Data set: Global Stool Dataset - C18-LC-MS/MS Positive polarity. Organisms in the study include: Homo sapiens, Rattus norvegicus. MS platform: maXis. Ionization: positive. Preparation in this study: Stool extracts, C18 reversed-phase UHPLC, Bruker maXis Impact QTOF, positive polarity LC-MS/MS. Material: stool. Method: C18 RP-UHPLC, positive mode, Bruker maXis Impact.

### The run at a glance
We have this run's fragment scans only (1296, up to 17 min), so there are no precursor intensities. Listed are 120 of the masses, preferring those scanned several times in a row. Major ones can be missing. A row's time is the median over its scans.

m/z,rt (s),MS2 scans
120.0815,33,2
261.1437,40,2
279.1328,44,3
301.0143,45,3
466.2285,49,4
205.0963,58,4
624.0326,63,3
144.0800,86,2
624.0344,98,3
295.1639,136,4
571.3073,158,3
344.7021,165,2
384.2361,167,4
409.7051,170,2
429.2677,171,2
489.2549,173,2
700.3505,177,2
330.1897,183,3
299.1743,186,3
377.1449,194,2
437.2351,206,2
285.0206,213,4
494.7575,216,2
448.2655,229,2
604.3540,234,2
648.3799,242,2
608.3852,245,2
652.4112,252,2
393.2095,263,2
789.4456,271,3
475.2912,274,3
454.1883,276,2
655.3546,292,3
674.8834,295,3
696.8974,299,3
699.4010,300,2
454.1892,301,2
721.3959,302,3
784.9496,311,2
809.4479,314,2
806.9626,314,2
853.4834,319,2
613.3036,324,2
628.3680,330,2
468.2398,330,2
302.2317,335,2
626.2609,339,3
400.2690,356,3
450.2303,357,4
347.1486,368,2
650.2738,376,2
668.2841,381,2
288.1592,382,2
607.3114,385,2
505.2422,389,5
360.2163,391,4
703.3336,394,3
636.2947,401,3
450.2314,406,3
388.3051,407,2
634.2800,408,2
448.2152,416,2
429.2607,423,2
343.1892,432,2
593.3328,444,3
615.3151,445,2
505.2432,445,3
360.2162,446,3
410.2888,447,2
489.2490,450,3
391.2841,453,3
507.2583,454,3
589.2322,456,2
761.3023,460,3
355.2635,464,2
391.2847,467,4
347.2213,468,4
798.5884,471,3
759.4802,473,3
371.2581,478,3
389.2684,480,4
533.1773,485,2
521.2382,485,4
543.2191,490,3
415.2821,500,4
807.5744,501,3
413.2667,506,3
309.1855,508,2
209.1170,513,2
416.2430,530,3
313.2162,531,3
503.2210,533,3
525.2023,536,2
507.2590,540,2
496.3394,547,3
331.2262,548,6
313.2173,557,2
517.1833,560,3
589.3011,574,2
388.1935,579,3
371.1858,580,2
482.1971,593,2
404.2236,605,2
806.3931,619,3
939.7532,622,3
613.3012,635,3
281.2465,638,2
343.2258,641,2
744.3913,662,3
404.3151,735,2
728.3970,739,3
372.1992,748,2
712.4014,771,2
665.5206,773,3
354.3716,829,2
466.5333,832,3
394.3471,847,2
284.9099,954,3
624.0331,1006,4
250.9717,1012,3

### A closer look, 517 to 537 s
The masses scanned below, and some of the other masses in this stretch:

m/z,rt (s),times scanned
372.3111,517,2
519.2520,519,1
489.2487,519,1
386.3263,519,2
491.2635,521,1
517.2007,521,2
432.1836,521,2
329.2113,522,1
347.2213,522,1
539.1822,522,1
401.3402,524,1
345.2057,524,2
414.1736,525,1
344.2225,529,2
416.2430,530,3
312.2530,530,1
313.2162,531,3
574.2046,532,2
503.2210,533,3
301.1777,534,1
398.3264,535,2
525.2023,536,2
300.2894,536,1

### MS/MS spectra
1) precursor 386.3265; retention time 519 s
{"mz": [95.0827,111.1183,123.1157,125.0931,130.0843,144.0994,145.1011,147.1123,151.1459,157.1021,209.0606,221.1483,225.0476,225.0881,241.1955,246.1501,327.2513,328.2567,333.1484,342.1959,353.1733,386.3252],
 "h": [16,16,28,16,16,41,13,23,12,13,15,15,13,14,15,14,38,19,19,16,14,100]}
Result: Best ion formula, uncertain: C22H44NO4+. Some main peaks are unassigned, so the spectrum may be mixed.

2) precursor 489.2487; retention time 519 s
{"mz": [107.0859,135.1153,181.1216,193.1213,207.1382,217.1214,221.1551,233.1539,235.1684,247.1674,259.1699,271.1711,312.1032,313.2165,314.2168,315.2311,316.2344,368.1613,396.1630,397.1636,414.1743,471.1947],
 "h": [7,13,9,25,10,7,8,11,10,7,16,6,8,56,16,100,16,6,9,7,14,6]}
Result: Best ion formula, uncertain: C27H37O8+. Confidence 0.51.
Assigned peaks: 107.0859 C8H11+ | 181.1216 C11H17O2+ | 193.1213 C12H17O2+ | 207.1382 C13H19O2+ | 217.1214 C14H17O2+ | 233.1539 C15H21O2+ | 235.1684 C15H23O2+ | 247.1674 C16H23O2+ | 259.1699 C17H23O2+ | 313.2165 C21H29O2+ | 315.2311 C21H31O2+

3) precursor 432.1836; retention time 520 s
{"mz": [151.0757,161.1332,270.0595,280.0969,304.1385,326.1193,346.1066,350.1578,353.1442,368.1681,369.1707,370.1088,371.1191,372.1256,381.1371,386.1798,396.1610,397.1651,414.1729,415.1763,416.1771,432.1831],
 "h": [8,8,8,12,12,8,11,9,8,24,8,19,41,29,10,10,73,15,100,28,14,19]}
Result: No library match. No formula scored well. Losses from the precursor: H2O to 414.1729, 2 H2O to 396.1610, CH2O2 + H2O to 368.1681. Small ions: 151.0757 C9H11O2+.

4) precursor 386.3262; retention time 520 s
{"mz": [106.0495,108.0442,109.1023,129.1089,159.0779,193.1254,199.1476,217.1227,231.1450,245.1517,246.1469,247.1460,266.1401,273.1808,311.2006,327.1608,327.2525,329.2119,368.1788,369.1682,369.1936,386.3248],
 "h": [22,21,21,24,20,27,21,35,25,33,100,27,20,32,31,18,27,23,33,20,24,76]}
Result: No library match. No formula scored well. Losses from the precursor: C3H9N to 327.2525. Small ions: 106.0495 C3H8NO3+.

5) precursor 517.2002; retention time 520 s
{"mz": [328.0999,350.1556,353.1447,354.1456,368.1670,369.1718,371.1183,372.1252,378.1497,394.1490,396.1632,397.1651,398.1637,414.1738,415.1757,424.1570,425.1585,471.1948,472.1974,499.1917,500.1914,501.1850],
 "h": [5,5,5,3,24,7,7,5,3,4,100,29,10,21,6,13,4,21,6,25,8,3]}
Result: Best formula C22H23F3N10O2 as [M+H]+; not identified further.
Assigned peaks: 394.1490 C18H19F3N5O2+ | 471.1948 C21H22F3N10+ | 499.1917 C22H22F3N10O+

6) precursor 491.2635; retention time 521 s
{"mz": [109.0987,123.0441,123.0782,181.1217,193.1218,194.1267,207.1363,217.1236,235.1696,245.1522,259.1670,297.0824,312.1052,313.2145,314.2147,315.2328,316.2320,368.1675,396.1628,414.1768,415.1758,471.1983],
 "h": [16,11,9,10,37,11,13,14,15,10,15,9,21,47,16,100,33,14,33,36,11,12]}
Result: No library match. No formula scored well. Losses from the precursor: C6H8O6 to 315.2328. Small ions: 123.0441 C7H7O2+.

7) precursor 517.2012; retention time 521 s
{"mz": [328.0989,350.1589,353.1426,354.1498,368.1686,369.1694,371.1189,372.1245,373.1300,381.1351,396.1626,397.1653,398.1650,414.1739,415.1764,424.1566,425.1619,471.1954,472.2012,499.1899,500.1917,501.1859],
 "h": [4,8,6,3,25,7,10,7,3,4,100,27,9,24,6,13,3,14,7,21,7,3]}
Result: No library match. Candidate ion formulas, none certain: C26H33N2O7S+ 0.15. Losses from the precursor: H2O to 499.1899, CH2O2 to 471.1954.

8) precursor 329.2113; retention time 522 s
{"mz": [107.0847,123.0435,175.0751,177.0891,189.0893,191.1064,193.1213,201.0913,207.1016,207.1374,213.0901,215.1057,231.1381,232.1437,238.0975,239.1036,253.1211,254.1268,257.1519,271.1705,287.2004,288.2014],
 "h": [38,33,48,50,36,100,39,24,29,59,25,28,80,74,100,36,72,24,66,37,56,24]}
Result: Ion formula C21H29O3+; adduct and structure open. Confidence 0.92.
Assigned peaks: 107.0847 C8H11+ | 123.0435 C7H7O2+ | 175.0751 C11H11O2+ | 189.0893 C12H13O2+ | 191.1064 C12H15O2+ | 193.1213 C12H17O2+ | 201.0913 C13H13O2+ | 207.1016 C12H15O3+ | 207.1374 C13H19O2+ | 213.0901 C14H13O2+ | 215.1057 C14H15O2+ | 231.1381 C15H19O2+ | 232.1437 C15H20O2+• | 257.1519 C17H21O2+ | 287.2004 C19H27O2+

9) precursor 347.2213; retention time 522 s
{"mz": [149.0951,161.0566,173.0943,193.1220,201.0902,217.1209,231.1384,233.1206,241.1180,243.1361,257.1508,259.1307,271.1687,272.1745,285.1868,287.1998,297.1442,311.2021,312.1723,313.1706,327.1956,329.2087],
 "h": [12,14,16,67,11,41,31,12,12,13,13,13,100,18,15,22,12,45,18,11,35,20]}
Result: C21H31O4+; most likely C21H30O4 as [M+H]+. No structure assigned. Confidence 0.77.
Assigned peaks: 149.0951 C10H13O+ | 193.1220 C12H17O2+ | 201.0902 C13H13O2+ | 217.1209 C14H17O2+ | 231.1384 C15H19O2+ | 243.1361 C16H19O2+ | 259.1307 C16H19O3+ | 271.1687 C18H23O2+ | 287.1998 C19H27O2+ | 329.2087 C21H29O3+

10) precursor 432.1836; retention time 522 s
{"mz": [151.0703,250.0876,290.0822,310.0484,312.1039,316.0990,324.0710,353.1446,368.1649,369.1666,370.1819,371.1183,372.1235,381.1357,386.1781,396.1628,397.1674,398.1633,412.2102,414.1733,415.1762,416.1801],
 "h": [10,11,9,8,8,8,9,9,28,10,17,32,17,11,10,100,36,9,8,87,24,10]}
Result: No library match. Candidate ion formulas, none certain: C23H30NO5S+ 0.39. Losses from the precursor: H2O to 414.1733, 2 H2O to 396.1628, CH2O2 to 386.1781, CH2O2 + H2O to 368.1649.

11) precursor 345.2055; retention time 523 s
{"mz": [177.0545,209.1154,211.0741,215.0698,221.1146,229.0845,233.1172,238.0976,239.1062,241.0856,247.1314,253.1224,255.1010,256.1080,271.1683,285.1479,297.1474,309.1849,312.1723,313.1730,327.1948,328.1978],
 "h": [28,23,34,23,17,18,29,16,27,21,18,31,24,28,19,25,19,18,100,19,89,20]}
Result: C21H29O4+; most likely C21H28O4 as [M+H]+. No structure assigned. Confidence 0.88.
Assigned peaks: 177.0545 C10H9O3+ | 209.1154 C12H17O3+ | 215.0698 C13H11O3+ | 229.0845 C14H13O3+ | 233.1172 C14H17O3+ | 247.1314 C15H19O3+ | 256.1080 C16H16O3+• | 271.1683 C18H23O2+ | 285.1479 C18H21O3+ | 297.1474 C19H21O3+ | 309.1849 C21H25O2+ | 312.1723 C20H24O3+• | 327.1948 C21H27O3+

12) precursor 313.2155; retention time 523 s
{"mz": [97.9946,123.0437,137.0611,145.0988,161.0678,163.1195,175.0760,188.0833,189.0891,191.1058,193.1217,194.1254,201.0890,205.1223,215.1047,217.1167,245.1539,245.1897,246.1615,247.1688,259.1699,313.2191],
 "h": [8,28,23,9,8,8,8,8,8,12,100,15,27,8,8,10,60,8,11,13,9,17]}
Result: Ion formula C21H29O2+; adduct and structure open. Confidence 0.97.
Candidates, with the chance of each: 6beta-hydroxycannabidiol, C=C(C)C1CC(O)C(C)=CC1c1c(O)cc(CCCCC)cc1O as [M+H-H2O]+ 8% | C=C(C)C1CCC(C)=CC1c1c(O)cc(CCC=CC)cc1O as [M+H]+ 5% | C=CCCCc1cc(O)c(C2C=C(C)CCC2C(=C)C)c(O)c1 as [M+H]+ 4% | none of these 83%
Assigned peaks: 123.0437 C7H7O2+ | 191.1058 C12H15O2+ | 193.1217 C12H17O2+ | 205.1223 C13H17O2+ | 215.1047 C14H15O2+ | 245.1539 C16H21O2+ | 245.1897 C17H25O+ | 246.1615 C16H22O2+• | 247.1688 C16H23O2+ | 259.1699 C17H23O2+

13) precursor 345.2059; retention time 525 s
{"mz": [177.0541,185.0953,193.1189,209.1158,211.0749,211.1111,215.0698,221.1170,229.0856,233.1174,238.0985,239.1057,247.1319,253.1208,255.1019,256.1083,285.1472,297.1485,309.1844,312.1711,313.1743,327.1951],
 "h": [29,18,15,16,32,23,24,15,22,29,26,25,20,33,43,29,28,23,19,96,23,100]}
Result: C21H29O4+; most likely C21H28O4 as [M+H]+. No structure assigned. Confidence 0.88.
Assigned peaks: 177.0541 C10H9O3+ | 185.0953 C13H13O+ | 209.1158 C12H17O3+ | 211.1111 C15H15O+ | 215.0698 C13H11O3+ | 221.1170 C13H17O3+ | 229.0856 C14H13O3+ | 233.1174 C14H17O3+ | 247.1319 C15H19O3+ | 256.1083 C16H16O3+• | 285.1472 C18H21O3+ | 297.1485 C19H21O3+ | 309.1844 C21H25O2+ | 312.1711 C20H24O3+• | 327.1951 C21H27O3+

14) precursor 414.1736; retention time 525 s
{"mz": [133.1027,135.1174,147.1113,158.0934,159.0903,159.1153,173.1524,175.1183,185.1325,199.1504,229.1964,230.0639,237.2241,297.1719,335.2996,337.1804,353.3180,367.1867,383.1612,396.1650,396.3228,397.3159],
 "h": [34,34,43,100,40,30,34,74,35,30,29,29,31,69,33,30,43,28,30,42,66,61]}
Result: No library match. No formula scored well. Small ions: 159.0903 C10H11N2+, 135.1174 C10H15+. Possible markers: 159.0903 (tryptophan immonium).

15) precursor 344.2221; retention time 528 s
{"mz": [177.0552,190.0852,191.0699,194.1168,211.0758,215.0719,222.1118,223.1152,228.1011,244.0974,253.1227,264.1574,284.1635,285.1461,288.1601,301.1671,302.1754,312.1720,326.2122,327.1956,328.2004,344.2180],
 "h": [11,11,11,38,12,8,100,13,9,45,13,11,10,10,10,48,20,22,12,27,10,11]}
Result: C21H30NO3+; most likely C21H29NO3 as [M+H]+. No structure assigned. Confidence 0.95.
Candidates for C21H29NO3 [M+H]+, with the chance of each: C=C(C)C1CCC(C)=CC1c1c(O)cc(CCCCC)c(N=O)c1O 42% | none of these 58%
Assigned peaks: 190.0852 C11H12NO2+ | 191.0699 C11H11O3+ | 194.1168 C11H16NO2+ | 222.1118 C12H16NO3+ | 228.1011 C14H14NO2+ | 244.0974 C14H14NO3+ | 264.1574 C15H22NO3+ | 284.1635 C18H22NO2+ | 285.1461 C18H21O3+ | 288.1601 C17H22NO3+ | 301.1671 C18H23NO3+• | 302.1754 C18H24NO3+ | 312.1720 C20H24O3+• | 326.2122 C21H28NO2+ | 327.1956 C21H27O3+ | 344.2180 C21H30NO3+ (precursor)

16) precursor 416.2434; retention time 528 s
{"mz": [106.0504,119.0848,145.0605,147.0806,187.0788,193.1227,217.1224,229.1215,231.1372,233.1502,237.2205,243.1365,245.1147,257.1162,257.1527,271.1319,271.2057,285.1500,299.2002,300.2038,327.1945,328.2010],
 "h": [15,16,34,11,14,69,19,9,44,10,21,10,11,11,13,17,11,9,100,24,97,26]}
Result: C24H34NO5+; most likely C24H33NO5 as [M+H]+. No structure assigned. Confidence 0.81.
Assigned peaks: 106.0504 C3H8NO3+ | 119.0848 C9H11+ | 147.0806 C10H11O+ | 193.1227 C12H17O2+ | 217.1224 C14H17O2+ | 229.1215 C15H17O2+ | 231.1372 C15H19O2+ | 237.2205 C16H29O+ | 243.1365 C16H19O2+ | 257.1162 C16H17O3+ | 257.1527 C17H21O2+ | 271.1319 C17H19O3+ | 271.2057 C19H27O+ | 299.2002 C20H27O2+ | 327.1945 C21H27O3+ | 328.2010 C21H28O3+•

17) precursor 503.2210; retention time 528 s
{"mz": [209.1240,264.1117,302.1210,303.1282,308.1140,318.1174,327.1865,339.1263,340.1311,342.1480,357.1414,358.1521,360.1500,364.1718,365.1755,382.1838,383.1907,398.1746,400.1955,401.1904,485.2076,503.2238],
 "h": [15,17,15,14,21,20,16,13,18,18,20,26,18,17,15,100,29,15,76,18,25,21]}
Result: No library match. Candidate ion formulas, none certain: C26H35N2O6S+ 0.24. Losses from the precursor: H2O to 485.2076, C6H8O6 to 327.1865.

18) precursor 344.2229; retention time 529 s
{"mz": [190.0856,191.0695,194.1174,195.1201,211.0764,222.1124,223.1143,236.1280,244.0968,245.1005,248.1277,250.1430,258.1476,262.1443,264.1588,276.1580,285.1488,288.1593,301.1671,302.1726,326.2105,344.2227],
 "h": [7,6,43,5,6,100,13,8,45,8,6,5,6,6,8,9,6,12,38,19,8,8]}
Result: C21H30NO3+; most likely C21H29NO3 as [M+H]+. No structure assigned. Confidence 0.98.
Candidates for C21H29NO3 [M+H]+, with the chance of each: C=C(C)C1CCC(C)=CC1c1c(O)cc(CCCCC)c(N=O)c1O 42% | none of these 58%
Assigned peaks: 190.0856 C11H12NO2+ | 191.0695 C11H11O3+ | 194.1174 C11H16NO2+ | 222.1124 C12H16NO3+ | 236.1280 C13H18NO3+ | 244.0968 C14H14NO3+ | 248.1277 C14H18NO3+ | 250.1430 C14H20NO3+ | 258.1476 C16H20NO2+ | 262.1443 C15H20NO3+ | 264.1588 C15H22NO3+ | 276.1580 C16H22NO3+ | 285.1488 C18H21O3+ | 288.1593 C17H22NO3+ | 301.1671 C18H23NO3+• | 326.2105 C21H28NO2+ | 344.2227 C21H30NO3+ (precursor)

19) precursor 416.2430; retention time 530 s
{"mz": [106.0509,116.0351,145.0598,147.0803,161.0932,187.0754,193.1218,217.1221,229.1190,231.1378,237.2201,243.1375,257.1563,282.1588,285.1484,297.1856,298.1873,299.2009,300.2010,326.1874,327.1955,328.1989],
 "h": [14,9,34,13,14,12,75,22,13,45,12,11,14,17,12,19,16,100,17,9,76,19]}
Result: Ion formula C24H34NO5+; adduct and structure open. Confidence 0.97.
Assigned peaks: 147.0803 C10H11O+ | 187.0754 C12H11O2+ | 193.1218 C12H17O2+ | 217.1221 C14H17O2+ | 231.1378 C15H19O2+ | 237.2201 C16H29O+ | 243.1375 C16H19O2+ | 282.1588 C19H22O2+• | 285.1484 C18H21O3+ | 297.1856 C20H25O2+ | 299.2009 C20H27O2+ | 326.1874 C24H24N+ | 327.1955 C21H27O3+

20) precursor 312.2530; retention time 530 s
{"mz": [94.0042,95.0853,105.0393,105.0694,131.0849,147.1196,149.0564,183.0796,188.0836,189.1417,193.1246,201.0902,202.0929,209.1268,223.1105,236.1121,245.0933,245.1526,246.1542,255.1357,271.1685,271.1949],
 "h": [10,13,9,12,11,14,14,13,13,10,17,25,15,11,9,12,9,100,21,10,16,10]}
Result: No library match. No formula scored well. Small ions: 105.0694 C8H9+, 95.0853 C7H11+.

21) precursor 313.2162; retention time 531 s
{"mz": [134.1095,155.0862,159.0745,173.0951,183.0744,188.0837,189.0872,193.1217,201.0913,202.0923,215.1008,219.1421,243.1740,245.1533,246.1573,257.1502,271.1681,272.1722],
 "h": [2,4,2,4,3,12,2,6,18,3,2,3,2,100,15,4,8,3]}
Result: Ion formula C21H29O2+; adduct and structure open. Confidence 1.00.
Candidates, with the chance of each: 11-Hydroxy-THC, CCCCCc1cc(O)c2c(c1)OC(C)(C)C1CCC(CO)=CC21 as [M+H-H2O]+ 36% | 7-Hydroxycannabidiol, C=C(C)C1CCC(CO)=CC1c1c(O)cc(CCCCC)cc1O as [M+H-H2O]+ 13% | C=C(C)C1CCC(C)=C2Oc3cc(CCCCC)cc(O)c3C21 as [M+H]+ 10% | 8-Hydroxy-delta-9-THC, CCCCCc1cc(O)c2c(c1)OC(C)(C)C1CC(O)C(C)=CC21 as [M+H-H2O]+ 9% | none of these 32%
Assigned peaks: 188.0837 C12H12O2+• | 193.1217 C12H17O2+ | 201.0913 C13H13O2+ | 245.1533 C16H21O2+ | 271.1681 C18H23O2+

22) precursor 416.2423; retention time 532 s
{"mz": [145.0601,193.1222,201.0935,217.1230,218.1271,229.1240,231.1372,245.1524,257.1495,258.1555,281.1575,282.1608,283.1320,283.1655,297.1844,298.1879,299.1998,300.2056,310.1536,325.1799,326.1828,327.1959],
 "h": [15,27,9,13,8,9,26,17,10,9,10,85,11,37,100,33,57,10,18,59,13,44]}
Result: Best ion formula, uncertain: C24H34NO5+. Confidence 0.80.
Assigned peaks: 193.1222 C12H17O2+ | 217.1230 C14H17O2+ | 231.1372 C15H19O2+ | 245.1524 C16H21O2+ | 282.1608 C19H22O2+• | 283.1320 C18H19O3+ | 297.1844 C20H25O2+ | 299.1998 C20H27O2+ | 310.1536 C20H22O3+• | 325.1799 C21H25O3+ | 327.1959 C21H27O3+

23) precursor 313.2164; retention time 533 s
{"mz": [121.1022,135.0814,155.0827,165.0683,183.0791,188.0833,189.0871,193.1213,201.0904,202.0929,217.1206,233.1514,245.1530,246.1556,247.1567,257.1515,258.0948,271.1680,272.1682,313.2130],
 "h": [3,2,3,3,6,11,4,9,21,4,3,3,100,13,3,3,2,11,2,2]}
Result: Ion formula C21H29O2+; adduct and structure open. Confidence 1.00.
Candidates, with the chance of each: 11-Hydroxy-THC, CCCCCc1cc(O)c2c(c1)OC(C)(C)C1CCC(CO)=CC21 as [M+H-H2O]+ 36% | 7-Hydroxycannabidiol, C=C(C)C1CCC(CO)=CC1c1c(O)cc(CCCCC)cc1O as [M+H-H2O]+ 13% | C=C(C)C1CCC(C)=C2Oc3cc(CCCCC)cc(O)c3C21 as [M+H]+ 10% | 8-Hydroxy-delta-9-THC, CCCCCc1cc(O)c2c(c1)OC(C)(C)C1CC(O)C(C)=CC21 as [M+H-H2O]+ 9% | none of these 32%
Assigned peaks: 183.0791 C13H11O+ | 188.0833 C12H12O2+• | 193.1213 C12H17O2+ | 201.0904 C13H13O2+ | 245.1530 C16H21O2+ | 271.1680 C18H23O2+ | 313.2130 C21H29O2+ (precursor)

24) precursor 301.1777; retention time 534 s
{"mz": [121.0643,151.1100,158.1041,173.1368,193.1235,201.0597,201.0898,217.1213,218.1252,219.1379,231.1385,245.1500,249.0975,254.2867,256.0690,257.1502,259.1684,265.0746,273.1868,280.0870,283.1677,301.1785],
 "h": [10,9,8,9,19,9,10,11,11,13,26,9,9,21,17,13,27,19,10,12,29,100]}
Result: Best ion formula, uncertain: C19H25O3+. This spectrum alone may not be enough to confirm it.

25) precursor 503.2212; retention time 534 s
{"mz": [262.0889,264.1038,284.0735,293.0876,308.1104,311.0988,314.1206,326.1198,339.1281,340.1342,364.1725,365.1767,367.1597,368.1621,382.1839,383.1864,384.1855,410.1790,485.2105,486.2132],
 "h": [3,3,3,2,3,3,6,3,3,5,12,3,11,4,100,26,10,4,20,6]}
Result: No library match. Candidate ion formulas, none certain: C26H35N2O6S+ 0.25. Losses from the precursor: H2O to 485.2105.

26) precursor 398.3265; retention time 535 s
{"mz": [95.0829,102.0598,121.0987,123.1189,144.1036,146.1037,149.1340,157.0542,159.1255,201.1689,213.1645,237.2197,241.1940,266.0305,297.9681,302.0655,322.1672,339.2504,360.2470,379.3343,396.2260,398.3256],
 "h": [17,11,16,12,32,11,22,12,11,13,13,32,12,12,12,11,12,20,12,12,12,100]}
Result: Best ion formula, uncertain: C23H44NO4+. Some main peaks are unassigned, so the spectrum may be mixed.

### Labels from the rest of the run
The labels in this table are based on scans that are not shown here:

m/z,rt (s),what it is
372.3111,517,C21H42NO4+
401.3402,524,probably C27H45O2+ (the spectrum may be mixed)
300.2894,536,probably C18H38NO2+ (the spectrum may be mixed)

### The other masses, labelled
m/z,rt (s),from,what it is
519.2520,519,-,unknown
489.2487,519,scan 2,tentatively C27H37O8+
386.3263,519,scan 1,tentatively C22H44NO4+ (the spectrum may be mixed)
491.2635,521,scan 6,unknown
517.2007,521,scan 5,probably C22H23F3N10O2 [M+H]+
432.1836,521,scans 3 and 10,unknown
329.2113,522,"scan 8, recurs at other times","C21H29O3+ (perhaps background, or a peak's tail)"
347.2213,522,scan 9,probably C21H30O4 [M+H]+
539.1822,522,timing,probably [M+Na]+ of the molecule that gives 517.2007 (C22H23F3N10O2)
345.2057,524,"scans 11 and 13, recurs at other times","probably C21H28O4 [M+H]+ (perhaps background, or a peak's tail)"
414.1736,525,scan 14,unknown
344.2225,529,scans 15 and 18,probably C21H29NO3 [M+H]+
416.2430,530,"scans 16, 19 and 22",probably C24H33NO5 [M+H]+
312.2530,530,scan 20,unknown
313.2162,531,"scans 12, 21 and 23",C21H29O2+
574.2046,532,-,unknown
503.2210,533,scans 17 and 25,unknown
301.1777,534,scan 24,tentatively C19H25O3+
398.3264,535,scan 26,tentatively C23H44NO4+ (the spectrum may be mixed)
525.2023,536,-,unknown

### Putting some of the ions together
- At 521 s, 2 masses probably come from one molecule, C22H23F3N10O2: 517.2007 [M+H]+ and 539.1822 [M+Na]+.